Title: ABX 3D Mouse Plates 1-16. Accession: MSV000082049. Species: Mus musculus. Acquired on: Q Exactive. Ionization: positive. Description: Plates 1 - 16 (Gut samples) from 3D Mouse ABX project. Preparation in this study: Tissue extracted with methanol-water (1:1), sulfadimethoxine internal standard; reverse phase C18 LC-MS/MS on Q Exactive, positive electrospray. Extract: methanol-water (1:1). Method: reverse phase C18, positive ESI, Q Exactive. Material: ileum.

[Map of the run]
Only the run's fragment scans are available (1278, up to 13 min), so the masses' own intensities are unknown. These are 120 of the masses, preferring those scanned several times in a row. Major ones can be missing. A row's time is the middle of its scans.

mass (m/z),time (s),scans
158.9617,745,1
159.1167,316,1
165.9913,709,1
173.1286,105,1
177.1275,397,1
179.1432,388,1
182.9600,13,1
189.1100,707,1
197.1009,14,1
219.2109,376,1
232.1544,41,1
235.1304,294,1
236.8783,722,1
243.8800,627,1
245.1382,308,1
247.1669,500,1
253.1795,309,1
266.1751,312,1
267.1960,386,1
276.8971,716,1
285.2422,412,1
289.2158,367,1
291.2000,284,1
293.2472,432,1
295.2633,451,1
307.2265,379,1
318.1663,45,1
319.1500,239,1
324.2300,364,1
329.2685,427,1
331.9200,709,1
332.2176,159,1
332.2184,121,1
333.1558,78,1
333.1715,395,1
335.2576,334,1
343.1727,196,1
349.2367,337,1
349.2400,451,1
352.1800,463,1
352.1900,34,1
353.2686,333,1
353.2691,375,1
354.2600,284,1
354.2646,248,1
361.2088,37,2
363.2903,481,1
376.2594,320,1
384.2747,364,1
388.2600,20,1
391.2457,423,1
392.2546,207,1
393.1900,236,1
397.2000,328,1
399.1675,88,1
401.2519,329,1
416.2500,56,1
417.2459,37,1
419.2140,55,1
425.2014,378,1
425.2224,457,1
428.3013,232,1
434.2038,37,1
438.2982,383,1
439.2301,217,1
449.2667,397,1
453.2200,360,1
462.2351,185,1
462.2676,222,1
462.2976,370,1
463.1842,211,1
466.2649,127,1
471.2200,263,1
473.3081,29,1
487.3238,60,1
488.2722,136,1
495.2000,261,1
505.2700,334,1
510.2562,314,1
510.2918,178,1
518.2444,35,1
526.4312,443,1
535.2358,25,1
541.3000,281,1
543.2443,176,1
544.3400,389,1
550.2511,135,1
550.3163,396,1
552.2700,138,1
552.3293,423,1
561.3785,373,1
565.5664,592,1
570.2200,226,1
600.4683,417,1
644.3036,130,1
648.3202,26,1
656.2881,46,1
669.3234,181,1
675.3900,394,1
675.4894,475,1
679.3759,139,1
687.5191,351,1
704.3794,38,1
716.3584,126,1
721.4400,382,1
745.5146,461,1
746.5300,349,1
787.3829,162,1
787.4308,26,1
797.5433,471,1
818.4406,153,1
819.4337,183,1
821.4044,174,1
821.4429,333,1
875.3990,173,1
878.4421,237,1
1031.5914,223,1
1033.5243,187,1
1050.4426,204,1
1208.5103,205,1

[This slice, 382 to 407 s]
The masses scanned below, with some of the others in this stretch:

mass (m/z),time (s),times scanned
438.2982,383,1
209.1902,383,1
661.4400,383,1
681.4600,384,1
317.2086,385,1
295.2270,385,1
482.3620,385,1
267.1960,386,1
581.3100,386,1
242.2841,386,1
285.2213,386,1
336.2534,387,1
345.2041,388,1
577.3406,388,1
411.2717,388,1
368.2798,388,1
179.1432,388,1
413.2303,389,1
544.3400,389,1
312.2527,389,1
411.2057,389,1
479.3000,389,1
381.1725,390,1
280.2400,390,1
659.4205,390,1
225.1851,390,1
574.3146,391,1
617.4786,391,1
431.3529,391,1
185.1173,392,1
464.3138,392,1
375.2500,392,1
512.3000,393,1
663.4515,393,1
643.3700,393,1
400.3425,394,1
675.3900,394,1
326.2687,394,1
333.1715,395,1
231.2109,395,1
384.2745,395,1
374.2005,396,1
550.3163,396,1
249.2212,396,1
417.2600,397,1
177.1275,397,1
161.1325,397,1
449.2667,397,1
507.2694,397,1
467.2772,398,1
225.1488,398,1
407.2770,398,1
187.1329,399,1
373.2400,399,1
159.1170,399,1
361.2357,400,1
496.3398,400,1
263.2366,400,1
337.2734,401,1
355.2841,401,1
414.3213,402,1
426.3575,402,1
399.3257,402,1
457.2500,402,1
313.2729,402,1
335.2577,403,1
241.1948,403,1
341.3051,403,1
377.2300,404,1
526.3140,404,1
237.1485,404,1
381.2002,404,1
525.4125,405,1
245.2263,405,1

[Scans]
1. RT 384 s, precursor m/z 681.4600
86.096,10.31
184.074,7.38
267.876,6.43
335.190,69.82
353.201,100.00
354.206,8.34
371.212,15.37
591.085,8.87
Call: Small ions: 86.096 C5H12N+. Ranked ion formulas (unconfirmed): C37H66N2O7P+, score 0.22.

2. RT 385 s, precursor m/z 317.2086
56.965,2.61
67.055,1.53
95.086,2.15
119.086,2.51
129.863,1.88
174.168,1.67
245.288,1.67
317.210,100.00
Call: Ion formula C18H30NaO3+; adduct and structure open. Another ion of the same compound would help confirm this.

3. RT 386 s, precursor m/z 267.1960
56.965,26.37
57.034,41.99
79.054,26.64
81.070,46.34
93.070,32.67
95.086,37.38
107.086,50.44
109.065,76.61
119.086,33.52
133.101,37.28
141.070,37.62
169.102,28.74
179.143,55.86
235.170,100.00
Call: A weak lead: FA 15:3;O methyl ester, C16H26O3, [M+H]+. (p = 0.55).
Annotated peaks:
  57.034 C3H5O+
  79.054 C6H7+ (C10H20O3 lost)
  81.070 C6H9+ (C10H18O3 lost)
  93.070 C7H9+ (C9H18O3 lost)
  95.086 C7H11+ (C9H16O3 lost)
  107.086 C8H11+ (C8H16O3 lost)
  109.065 C7H9O+ (C9H18O2 lost)
  119.086 C9H11+ (C7H16O3 lost)
  133.101 C10H13+ (C6H14O3 lost)
  141.070 C11H9+
  169.102 C13H13+
  179.143 C12H19O+ (C4H8O2 lost)
  235.170 C15H23O2+ (CH4O lost)

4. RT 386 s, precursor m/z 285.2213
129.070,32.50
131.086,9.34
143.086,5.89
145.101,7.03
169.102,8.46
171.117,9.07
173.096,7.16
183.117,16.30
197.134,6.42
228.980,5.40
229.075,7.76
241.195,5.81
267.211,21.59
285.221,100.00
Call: Ion formula C20H29O+; adduct and structure open. (p = 1.00).
Annotated peaks:
  129.070 C10H9+ (C10H20O lost)
  131.086 C10H11+ (C10H18O lost)
  143.086 C11H11+ (C9H18O lost)
  145.101 C11H13+ (C9H16O lost)
  169.102 C13H13+ (C7H16O lost)
  171.117 C13H15+ (C7H14O lost)
  173.096 C12H13O+ (C8H16 lost)
  183.117 C14H15+ (C6H14O lost)
  241.195 C18H25+ (C2H4O lost)
  267.211 C20H27+ (H2O lost)
  285.221 precursor

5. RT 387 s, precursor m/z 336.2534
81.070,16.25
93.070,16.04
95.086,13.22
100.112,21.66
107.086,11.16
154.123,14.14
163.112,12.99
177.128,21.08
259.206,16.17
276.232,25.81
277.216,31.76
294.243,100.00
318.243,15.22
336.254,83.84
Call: Ion formula C20H34NO3+; adduct and structure open. (p = 0.99).
Annotated peaks:
  81.070 C6H9+
  93.070 C7H9+
  95.086 C7H11+
  100.112 C6H14N+
  107.086 C8H11+
  154.123 C9H16NO+ (C11H18O2 lost)
  163.112 C11H15O+ (C9H19NO2 lost)
  177.128 C12H17O+ (C8H17NO2 lost)
  259.206 C18H27O+ (C2H7NO2 lost)
  276.232 C18H30NO+ (C2H4O2 lost)
  277.216 C18H29O2+ (C2H5NO lost)
  294.243 C18H32NO2+ (C2H2O lost)
  318.243 C20H32NO2+ (H2O lost)
  336.254 precursor

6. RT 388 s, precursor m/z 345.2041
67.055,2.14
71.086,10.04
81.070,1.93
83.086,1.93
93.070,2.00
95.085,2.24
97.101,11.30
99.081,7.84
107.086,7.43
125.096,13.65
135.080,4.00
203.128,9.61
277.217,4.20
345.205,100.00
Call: Best ion formula, uncertain: C19H30NaO4+. Another ion of the same compound would help confirm this. (p = 0.82).
Annotated peaks:
  67.055 C5H7+
  71.086 C5H11+
  81.070 C6H9+
  83.086 C6H11+
  93.070 C7H9+
  95.085 C7H11+
  97.101 C7H13+
  99.081 C6H11O+
  107.086 C8H11+
  125.096 C8H13O+
  135.080 C9H11O+
  203.128 C10H19O4+ (C9H11Na lost)
  277.217 C18H29O2+ (CHNaO2 lost)
  345.205 precursor

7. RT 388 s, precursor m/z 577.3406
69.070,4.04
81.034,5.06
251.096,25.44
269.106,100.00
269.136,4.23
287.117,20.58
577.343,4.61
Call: Small ions: 81.034 C5H5O+. Ranked ion formulas (unconfirmed): C29H53O9S+, score 0.32.

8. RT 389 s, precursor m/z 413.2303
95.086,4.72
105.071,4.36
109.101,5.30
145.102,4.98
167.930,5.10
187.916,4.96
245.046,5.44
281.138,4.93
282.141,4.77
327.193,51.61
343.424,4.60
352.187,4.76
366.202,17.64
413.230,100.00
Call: Best ion formula, uncertain: C23H34NaO5+. (p = 0.76).
Annotated peaks:
  95.086 C7H11+
  105.071 C8H9+
  109.101 C8H13+
  327.193 C19H28NaO3+ (C4H6O2 lost)
  413.230 precursor

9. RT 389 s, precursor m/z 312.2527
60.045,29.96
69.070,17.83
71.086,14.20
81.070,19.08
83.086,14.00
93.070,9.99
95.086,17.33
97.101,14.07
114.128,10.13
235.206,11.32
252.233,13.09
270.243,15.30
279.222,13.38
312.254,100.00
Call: Ion formula C18H34NO3+; adduct and structure open. (p = 0.99).
Annotated peaks:
  60.045 C2H6NO+
  69.070 C5H9+
  71.086 C5H11+
  81.070 C6H9+
  83.086 C6H11+
  93.070 C7H9+
  95.086 C7H11+
  97.101 C7H13+
  114.128 C7H16N+ (C11H18O3 lost)
  235.206 C16H27O+ (C2H7NO2 lost)
  252.233 C16H30NO+ (C2H4O2 lost)
  270.243 C16H32NO2+ (C2H2O lost)
  312.254 precursor

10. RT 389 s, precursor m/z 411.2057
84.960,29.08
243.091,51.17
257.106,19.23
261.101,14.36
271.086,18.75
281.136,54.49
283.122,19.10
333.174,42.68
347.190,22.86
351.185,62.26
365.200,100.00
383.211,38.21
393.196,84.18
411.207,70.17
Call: Neutral losses: H2O to 393.196, CO to 383.211, CH2O2 to 365.200, C2H4O2 to 351.185. Ranked ion formulas (unconfirmed): C19H31N4O4S+, score 0.49.

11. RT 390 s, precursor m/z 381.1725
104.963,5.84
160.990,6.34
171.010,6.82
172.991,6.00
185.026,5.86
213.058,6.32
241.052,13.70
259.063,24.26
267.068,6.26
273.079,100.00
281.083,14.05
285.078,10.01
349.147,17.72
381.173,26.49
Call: Neutral losses: CH4O to 349.147. Ranked ion formulas (unconfirmed): C23H26ClN2O+, score 0.47.

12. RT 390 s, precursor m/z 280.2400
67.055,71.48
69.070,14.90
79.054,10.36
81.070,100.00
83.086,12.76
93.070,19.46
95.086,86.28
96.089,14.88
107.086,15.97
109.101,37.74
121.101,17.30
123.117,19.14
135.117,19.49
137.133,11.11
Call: Best ion formula, uncertain: C16H35KN+. Another ion of the same compound would help confirm this.

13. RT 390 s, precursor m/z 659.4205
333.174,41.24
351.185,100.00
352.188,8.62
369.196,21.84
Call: Ranked ion formulas (unconfirmed): C36H59N4O5S+, score 0.12.

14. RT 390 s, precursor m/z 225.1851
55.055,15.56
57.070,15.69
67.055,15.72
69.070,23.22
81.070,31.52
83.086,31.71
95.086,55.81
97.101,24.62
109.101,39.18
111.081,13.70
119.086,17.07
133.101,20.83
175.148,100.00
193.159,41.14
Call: Ion formula C14H25O2+; adduct and structure open. (p = 0.98).
Annotated peaks:
  55.055 C4H7+ (C10H18O2 lost)
  57.070 C4H9+ (C10H16O2 lost)
  67.055 C5H7+ (C9H18O2 lost)
  69.070 C5H9+ (C9H16O2 lost)
  81.070 C6H9+ (C8H16O2 lost)
  83.086 C6H11+ (C8H14O2 lost)
  95.086 C7H11+ (C7H14O2 lost)
  97.101 C7H13+ (C7H12O2 lost)
  109.101 C8H13+ (C6H12O2 lost)
  111.081 C7H11O+ (C7H14O lost)
  119.086 C9H11+
  175.148 C13H19+
  193.159 C13H21O+ (CH4O lost)

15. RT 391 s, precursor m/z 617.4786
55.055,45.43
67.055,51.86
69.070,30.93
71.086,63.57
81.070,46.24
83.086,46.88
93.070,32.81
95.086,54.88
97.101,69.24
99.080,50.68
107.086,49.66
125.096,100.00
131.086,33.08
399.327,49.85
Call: Best ion formula, uncertain: C38H65O6+. (p = 0.52).
Annotated peaks:
  55.055 C4H7+
  67.055 C5H7+
  69.070 C5H9+
  71.086 C5H11+
  81.070 C6H9+
  83.086 C6H11+
  93.070 C7H9+
  95.086 C7H11+
  97.101 C7H13+
  99.080 C6H11O+
  107.086 C8H11+
  125.096 C8H13O+
  131.086 C10H11+
  399.327 C27H43O2+

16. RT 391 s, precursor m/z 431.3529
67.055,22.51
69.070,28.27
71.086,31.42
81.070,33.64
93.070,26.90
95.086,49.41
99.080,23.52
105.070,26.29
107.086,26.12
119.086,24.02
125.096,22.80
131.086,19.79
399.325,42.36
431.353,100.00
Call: Ion formula C28H47O3+; adduct and structure open. (p = 0.92).
Possible structures for C28H46O3 [M+H]+ (probability):
  25% COC1CCC2(C)C(CCC3C2CCC2(C)C3CC3OC4CC(C)COC4C(C)C32)C1
  21% COC1(CCC(C)C)OC2CC3C4CC(=O)C5CCCCC5(C)C4CCC3(C)C2C1C
  4% COC1CCC2(C)C(CCC3C2CCC2(C)C3CC3OC(C4CC(C)CO4)C(C)C32)C1
  4% COC1(CCC(C)C)OC2CC3C4CCC5CC(=O)CCC5(C)C4CCC3(C)C2C1C (in silico)
  46% not listed
Annotated peaks:
  67.055 C5H7+
  69.070 C5H9+
  71.086 C5H11+
  81.070 C6H9+
  93.070 C7H9+
  95.086 C7H11+
  99.080 C6H11O+
  105.070 C8H9+
  107.086 C8H11+
  119.086 C9H11+
  125.096 C8H13O+
  131.086 C10H11+
  431.353 precursor

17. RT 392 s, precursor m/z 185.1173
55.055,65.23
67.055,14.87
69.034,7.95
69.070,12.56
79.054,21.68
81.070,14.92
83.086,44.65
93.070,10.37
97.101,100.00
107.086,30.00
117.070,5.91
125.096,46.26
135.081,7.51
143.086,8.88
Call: Ion formula C10H17O3+; adduct and structure open. (p = 1.00).
Annotated peaks:
  55.055 C4H7+ (C6H10O3 lost)
  67.055 C5H7+ (C5H10O3 lost)
  69.034 C4H5O+ (C6H12O2 lost)
  69.070 C5H9+ (C5H8O3 lost)
  79.054 C6H7+ (C4H10O3 lost)
  81.070 C6H9+ (C4H8O3 lost)
  83.086 C6H11+ (C4H6O3 lost)
  93.070 C7H9+ (C3H8O3 lost)
  97.101 C7H13+ (C3H4O3 lost)
  107.086 C8H11+ (C2H6O3 lost)
  117.070 C9H9+
  125.096 C8H13O+ (C2H4O2 lost)
  135.081 C9H11O+

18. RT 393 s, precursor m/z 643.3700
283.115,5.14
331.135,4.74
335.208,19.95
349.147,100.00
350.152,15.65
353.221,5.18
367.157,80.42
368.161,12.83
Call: Best ion formula, uncertain: C30H57N2NaO9P+. Another ion of the same compound would help confirm this. (p = 0.64).
Annotated peaks:
  283.115 C12H20NaO6+

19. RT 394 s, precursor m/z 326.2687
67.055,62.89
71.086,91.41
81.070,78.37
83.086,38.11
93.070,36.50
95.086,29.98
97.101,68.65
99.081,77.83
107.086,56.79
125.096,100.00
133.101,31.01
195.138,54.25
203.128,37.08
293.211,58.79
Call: Ion formula C19H36NO3+; adduct and structure open. (p = 0.99).
Annotated peaks:
  67.055 C5H7+
  71.086 C5H11+
  81.070 C6H9+
  83.086 C6H11+
  93.070 C7H9+
  95.086 C7H11+
  97.101 C7H13+
  99.081 C6H11O+
  107.086 C8H11+
  125.096 C8H13O+
  133.101 C10H13+
  195.138 C12H19O2+ (C7H17NO lost)

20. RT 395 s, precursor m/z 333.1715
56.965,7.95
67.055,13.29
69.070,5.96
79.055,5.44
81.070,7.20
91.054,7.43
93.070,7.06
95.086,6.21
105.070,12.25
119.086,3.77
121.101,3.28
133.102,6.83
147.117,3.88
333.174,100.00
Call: Small ions: 147.117 C11H15+, 133.102 C10H13+, 121.101 C9H13+, 119.086 C9H11+, 105.070 C8H9+, 95.086 C7H11+, 93.070 C7H9+, 91.054 C7H7+, 81.070 C6H9+, 79.055 C6H7+, 69.070 C5H9+, 67.055 C5H7+. Possible markers: 91.054 (benzyl or tropylium).

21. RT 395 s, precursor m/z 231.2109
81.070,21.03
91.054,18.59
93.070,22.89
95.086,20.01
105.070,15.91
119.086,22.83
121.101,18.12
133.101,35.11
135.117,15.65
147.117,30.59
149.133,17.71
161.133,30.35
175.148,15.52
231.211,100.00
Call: Ion formula C17H27+; adduct and structure open. (p = 1.00).
Annotated peaks:
  81.070 C6H9+ (C11H18 lost)
  91.054 C7H7+ (C10H20 lost)
  93.070 C7H9+ (C10H18 lost)
  95.086 C7H11+ (C10H16 lost)
  105.070 C8H9+ (C9H18 lost)
  119.086 C9H11+ (C8H16 lost)
  121.101 C9H13+ (C8H14 lost)
  133.101 C10H13+ (C7H14 lost)
  135.117 C10H15+ (C7H12 lost)
  147.117 C11H15+ (C6H12 lost)
  149.133 C11H17+ (C6H10 lost)
  161.133 C12H17+ (C5H10 lost)
  175.148 C13H19+ (C4H8 lost)
  231.211 precursor

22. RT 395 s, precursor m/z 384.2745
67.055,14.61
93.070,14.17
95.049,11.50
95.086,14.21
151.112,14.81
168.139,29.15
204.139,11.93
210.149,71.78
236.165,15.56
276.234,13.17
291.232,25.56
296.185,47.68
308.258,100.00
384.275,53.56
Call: Ion formula C21H38NO5+; adduct and structure open. (p = 0.96).
Annotated peaks:
  67.055 C5H7+
  93.070 C7H9+
  95.049 C6H7O+
  95.086 C7H11+
  151.112 C10H15O+
  168.139 C10H18NO+
  204.139 C13H18NO+
  210.149 C12H20NO2+ (C9H18O3 lost)
  236.165 C14H22NO2+ (C7H16O3 lost)
  291.232 C19H31O2+ (C2H7NO3 lost)
  296.185 C16H26NO4+ (C5H12O lost)
  308.258 C19H34NO2+ (C2H4O3 lost)
  384.275 precursor

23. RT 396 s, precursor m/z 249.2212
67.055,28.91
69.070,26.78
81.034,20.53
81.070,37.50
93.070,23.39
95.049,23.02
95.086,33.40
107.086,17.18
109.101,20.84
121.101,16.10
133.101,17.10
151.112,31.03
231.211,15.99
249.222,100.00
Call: Ion formula C17H29O+; adduct and structure open. (p = 1.00).
Annotated peaks:
  67.055 C5H7+ (C12H22O lost)
  69.070 C5H9+ (C12H20O lost)
  81.034 C5H5O+ (C12H24 lost)
  81.070 C6H9+ (C11H20O lost)
  93.070 C7H9+ (C10H20O lost)
  95.049 C6H7O+ (C11H22 lost)
  95.086 C7H11+ (C10H18O lost)
  107.086 C8H11+ (C9H18O lost)
  109.101 C8H13+ (C9H16O lost)
  121.101 C9H13+ (C8H16O lost)
  133.101 C10H13+ (C7H16O lost)
  151.112 C10H15O+ (C7H14 lost)
  231.211 C17H27+ (H2O lost)
  249.222 precursor

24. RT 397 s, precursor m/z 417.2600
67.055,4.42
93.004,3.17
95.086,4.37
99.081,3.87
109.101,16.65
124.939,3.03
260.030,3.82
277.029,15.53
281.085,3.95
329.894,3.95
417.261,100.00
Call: Small ions: 109.101 C8H13+, 99.081 C6H11O+, 95.086 C7H11+, 67.055 C5H7+.

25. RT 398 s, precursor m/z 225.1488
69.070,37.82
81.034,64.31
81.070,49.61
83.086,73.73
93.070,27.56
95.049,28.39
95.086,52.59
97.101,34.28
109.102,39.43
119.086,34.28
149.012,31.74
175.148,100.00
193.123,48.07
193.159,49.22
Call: Ion C13H21O3+, likely [M+H]+ of C13H20O3; structure open. (p = 0.82).
Possible structures for C13H20O3 [M+H]+ (probability):
  36% methyl 8-(furan-2-yl)octanoate, COC(=O)CCCCCCCc1ccco1
  3% Methyl jasmonate, CCC=CCC1C(=O)CCC1CC(=O)OC
  61% not listed
Annotated peaks:
  69.070 C5H9+ (C8H12O3 lost)
  81.034 C5H5O+ (C8H16O2 lost)
  81.070 C6H9+ (C7H12O3 lost)
  83.086 C6H11+ (C7H10O3 lost)
  93.070 C7H9+ (C6H12O3 lost)
  95.049 C6H7O+ (C7H14O2 lost)
  95.086 C7H11+ (C6H10O3 lost)
  97.101 C7H13+ (C6H8O3 lost)
  109.102 C8H13+ (C5H8O3 lost)
  119.086 C9H11+ (C4H10O3 lost)
  193.123 C12H17O2+ (CH4O lost)

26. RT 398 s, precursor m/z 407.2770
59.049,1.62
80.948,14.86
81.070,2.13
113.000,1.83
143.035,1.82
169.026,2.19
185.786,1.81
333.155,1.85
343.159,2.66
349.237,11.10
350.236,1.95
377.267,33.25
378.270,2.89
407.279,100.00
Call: Best ion formula, uncertain: C22H40NaO5+. Another ion of the same compound would help confirm this. (p = 0.60).
Annotated peaks:
  59.049 C3H7O+
  81.070 C6H9+
  143.035 C6H7O4+
  377.267 C21H38NaO4+ (CH2O lost)
  407.279 precursor

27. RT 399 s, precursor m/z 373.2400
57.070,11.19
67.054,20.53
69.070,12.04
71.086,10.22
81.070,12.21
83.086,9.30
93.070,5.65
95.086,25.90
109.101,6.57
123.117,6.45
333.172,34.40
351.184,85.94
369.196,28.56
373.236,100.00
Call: Small ions: 123.117 C9H15+, 109.101 C8H13+, 95.086 C7H11+, 93.070 C7H9+, 83.086 C6H11+, 81.070 C6H9+, 71.086 C5H11+, 69.070 C5H9+, 67.054 C5H7+, 57.070 C4H9+.

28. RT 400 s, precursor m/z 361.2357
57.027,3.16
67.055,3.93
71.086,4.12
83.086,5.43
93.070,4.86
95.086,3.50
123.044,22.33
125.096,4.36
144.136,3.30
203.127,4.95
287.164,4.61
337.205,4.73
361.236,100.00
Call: Small ions: 125.096 C8H13O+, 123.044 C7H7O2+, 95.086 C7H11+, 93.070 C7H9+, 83.086 C6H11+, 71.086 C5H11+, 67.055 C5H7+.

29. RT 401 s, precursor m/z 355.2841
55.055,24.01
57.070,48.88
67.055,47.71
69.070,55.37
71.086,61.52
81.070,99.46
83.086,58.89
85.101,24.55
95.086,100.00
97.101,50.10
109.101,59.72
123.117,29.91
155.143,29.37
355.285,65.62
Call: Ion formula C21H39O4+; adduct and structure open. (p = 1.00).
Annotated peaks:
  55.055 C4H7+
  57.070 C4H9+
  67.055 C5H7+
  69.070 C5H9+
  71.086 C5H11+
  81.070 C6H9+
  83.086 C6H11+
  85.101 C6H13+
  95.086 C7H11+
  97.101 C7H13+
  109.101 C8H13+
  123.117 C9H15+
  155.143 C10H19O+
  355.285 precursor

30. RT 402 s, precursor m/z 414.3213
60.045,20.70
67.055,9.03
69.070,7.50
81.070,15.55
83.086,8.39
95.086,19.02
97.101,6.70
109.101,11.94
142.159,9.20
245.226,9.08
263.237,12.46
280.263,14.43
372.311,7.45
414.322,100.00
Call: Ion formula C23H44NO5+; adduct and structure open. (p = 0.99).
Annotated peaks:
  60.045 C2H6NO+
  67.055 C5H7+
  69.070 C5H9+
  81.070 C6H9+
  83.086 C6H11+
  95.086 C7H11+
  97.101 C7H13+
  109.101 C8H13+
  142.159 C9H20N+
  263.237 C18H31O+ (C5H13NO4 lost)
  280.263 C18H34NO+ (C5H10O4 lost)
  372.311 C21H42NO4+ (C2H2O lost)
  414.322 precursor

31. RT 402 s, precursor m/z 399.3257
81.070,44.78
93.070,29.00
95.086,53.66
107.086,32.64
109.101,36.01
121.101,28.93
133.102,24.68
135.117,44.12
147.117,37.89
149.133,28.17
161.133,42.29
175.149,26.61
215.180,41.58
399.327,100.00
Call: Ion formula C27H43O2+; adduct and structure open. (p = 1.00). Class: Steroids and steroid derivatives.
Annotated peaks:
  81.070 C6H9+
  93.070 C7H9+
  95.086 C7H11+
  107.086 C8H11+
  109.101 C8H13+
  121.101 C9H13+
  133.102 C10H13+
  135.117 C10H15+
  147.117 C11H15+
  149.133 C11H17+
  161.133 C12H17+
  175.149 C13H19+
  215.180 C16H23+ (C11H20O2 lost)
  399.327 precursor

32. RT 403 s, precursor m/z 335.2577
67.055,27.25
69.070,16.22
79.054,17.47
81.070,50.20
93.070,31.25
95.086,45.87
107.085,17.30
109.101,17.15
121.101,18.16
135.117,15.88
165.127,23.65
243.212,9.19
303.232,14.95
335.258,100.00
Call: A weak lead: MG 18:3, C21H36O4, [M+H-H2O]+. (p = 0.66).
Annotated peaks:
  67.055 C5H7+
  69.070 C5H9+
  79.054 C6H7+
  81.070 C6H9+
  93.070 C7H9+
  95.086 C7H11+
  107.085 C8H11+
  109.101 C8H13+
  121.101 C9H13+
  135.117 C10H15+
  165.127 C11H17O+ (C10H18O2 lost)
  243.212 C18H27+ (C3H8O3 lost)
  303.232 C20H31O2+ (CH4O lost)
  335.258 precursor

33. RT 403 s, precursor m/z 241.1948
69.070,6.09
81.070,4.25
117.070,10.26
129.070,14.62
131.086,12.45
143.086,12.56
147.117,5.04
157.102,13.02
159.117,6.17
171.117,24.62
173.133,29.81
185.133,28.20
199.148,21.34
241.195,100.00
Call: Ion formula C18H25+; adduct and structure open. (p = 0.99).
Annotated peaks:
  69.070 C5H9+ (C13H16 lost)
  81.070 C6H9+ (C12H16 lost)
  117.070 C9H9+ (C9H16 lost)
  129.070 C10H9+ (C8H16 lost)
  131.086 C10H11+ (C8H14 lost)
  143.086 C11H11+ (C7H14 lost)
  147.117 C11H15+ (C7H10 lost)
  157.102 C12H13+ (C6H12 lost)
  159.117 C12H15+ (C6H10 lost)
  171.117 C13H15+ (C5H10 lost)
  173.133 C13H17+ (C5H8 lost)
  185.133 C14H17+ (C4H8 lost)
  199.148 C15H19+ (C3H6 lost)
  241.195 precursor

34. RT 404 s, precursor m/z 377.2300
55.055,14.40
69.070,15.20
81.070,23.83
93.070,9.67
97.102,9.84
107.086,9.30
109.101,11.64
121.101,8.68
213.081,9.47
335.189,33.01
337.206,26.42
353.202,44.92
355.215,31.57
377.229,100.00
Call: Best ion formula, uncertain: C20H34NaO5+. Another ion of the same compound would help confirm this.

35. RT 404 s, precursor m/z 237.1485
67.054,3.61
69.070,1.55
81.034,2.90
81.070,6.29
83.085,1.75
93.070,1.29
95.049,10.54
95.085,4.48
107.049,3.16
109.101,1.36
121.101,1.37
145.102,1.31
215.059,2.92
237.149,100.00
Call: Ion formula C14H21O3+; adduct and structure open. (p = 0.99).
Annotated peaks:
  67.054 C5H7+ (C9H14O3 lost)
  69.070 C5H9+ (C9H12O3 lost)
  81.034 C5H5O+ (C9H16O2 lost)
  81.070 C6H9+ (C8H12O3 lost)
  83.085 C6H11+ (C8H10O3 lost)
  93.070 C7H9+ (C7H12O3 lost)
  95.049 C6H7O+ (C8H14O2 lost)
  95.085 C7H11+ (C7H10O3 lost)
  107.049 C7H7O+ (C7H14O2 lost)
  109.101 C8H13+ (C6H8O3 lost)
  121.101 C9H13+ (C5H8O3 lost)
  145.102 C11H13+ (C3H8O3 lost)
  237.149 precursor

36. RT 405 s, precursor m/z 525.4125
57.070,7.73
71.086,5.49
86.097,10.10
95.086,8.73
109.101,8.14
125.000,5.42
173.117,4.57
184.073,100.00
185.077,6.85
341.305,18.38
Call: Small ions: 109.101 C8H13+, 95.086 C7H11+, 86.097 C5H12N+, 71.086 C5H11+, 57.070 C4H9+.

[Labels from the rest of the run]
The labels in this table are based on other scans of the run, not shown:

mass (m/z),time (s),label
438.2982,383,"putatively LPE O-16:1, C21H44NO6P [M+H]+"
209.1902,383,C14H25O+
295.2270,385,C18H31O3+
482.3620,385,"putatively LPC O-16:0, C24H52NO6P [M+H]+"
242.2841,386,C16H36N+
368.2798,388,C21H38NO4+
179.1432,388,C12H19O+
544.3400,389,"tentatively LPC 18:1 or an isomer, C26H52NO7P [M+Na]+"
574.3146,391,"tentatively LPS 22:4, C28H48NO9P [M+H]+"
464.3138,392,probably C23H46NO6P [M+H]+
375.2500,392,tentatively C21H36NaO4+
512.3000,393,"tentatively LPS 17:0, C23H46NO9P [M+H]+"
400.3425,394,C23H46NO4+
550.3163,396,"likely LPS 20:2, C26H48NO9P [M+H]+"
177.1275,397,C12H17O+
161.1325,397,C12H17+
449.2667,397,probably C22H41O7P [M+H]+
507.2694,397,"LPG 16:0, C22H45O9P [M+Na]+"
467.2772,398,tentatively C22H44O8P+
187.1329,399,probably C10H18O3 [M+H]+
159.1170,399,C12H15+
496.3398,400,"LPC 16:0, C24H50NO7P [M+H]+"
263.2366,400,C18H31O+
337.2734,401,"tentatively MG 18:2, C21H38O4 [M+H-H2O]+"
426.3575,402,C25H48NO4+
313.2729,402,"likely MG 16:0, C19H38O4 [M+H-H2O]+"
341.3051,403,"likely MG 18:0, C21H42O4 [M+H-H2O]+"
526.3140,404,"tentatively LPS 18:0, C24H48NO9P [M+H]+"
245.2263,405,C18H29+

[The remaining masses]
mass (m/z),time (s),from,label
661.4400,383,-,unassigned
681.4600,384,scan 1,unassigned
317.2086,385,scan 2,probably C18H30NaO3+
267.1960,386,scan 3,"tentatively FA 15:3;O methyl ester, C16H26O3 [M+H]+"
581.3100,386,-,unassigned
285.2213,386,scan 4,C20H29O+
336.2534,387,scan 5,C20H34NO3+
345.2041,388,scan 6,tentatively C19H30NaO4+
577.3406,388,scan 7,unassigned
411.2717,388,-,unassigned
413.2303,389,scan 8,tentatively C23H34NaO5+
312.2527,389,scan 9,C18H34NO3+
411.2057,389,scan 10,unassigned
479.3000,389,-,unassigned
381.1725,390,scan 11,unassigned
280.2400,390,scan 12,tentatively C16H35KN+
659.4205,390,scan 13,unassigned
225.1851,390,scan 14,C14H25O2+
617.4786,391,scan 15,tentatively C38H65O6+
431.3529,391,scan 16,C28H47O3+
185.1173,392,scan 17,C10H17O3+
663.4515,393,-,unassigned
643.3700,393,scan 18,tentatively C30H57N2NaO9P+
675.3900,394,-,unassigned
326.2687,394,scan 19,C19H36NO3+
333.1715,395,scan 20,unassigned
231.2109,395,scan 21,C17H27+
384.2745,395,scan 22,C21H38NO5+
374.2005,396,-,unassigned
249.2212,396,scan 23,C17H29O+
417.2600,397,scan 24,unassigned
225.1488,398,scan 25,probably C13H20O3 [M+H]+
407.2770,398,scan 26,tentatively C22H40NaO5+
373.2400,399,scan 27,unassigned
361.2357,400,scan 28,unassigned
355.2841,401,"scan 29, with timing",probably [M+H]+ of the molecule that gives 337.2734 (tentatively MG 18:2)
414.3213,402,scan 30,C23H44NO5+
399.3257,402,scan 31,C27H43O2+
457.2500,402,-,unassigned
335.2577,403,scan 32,"tentatively MG 18:3, C21H36O4 [M+H-H2O]+"
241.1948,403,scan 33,C18H25+
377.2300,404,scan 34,tentatively C20H34NaO5+
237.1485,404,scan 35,C14H21O3+
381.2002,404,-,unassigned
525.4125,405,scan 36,unassigned

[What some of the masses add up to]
- At 401 s, 2 masses probably come from one molecule, tentatively MG 18:2 (C21H38O4): 337.2734 [M+H-H2O]+ and 355.2841 [M+H]+.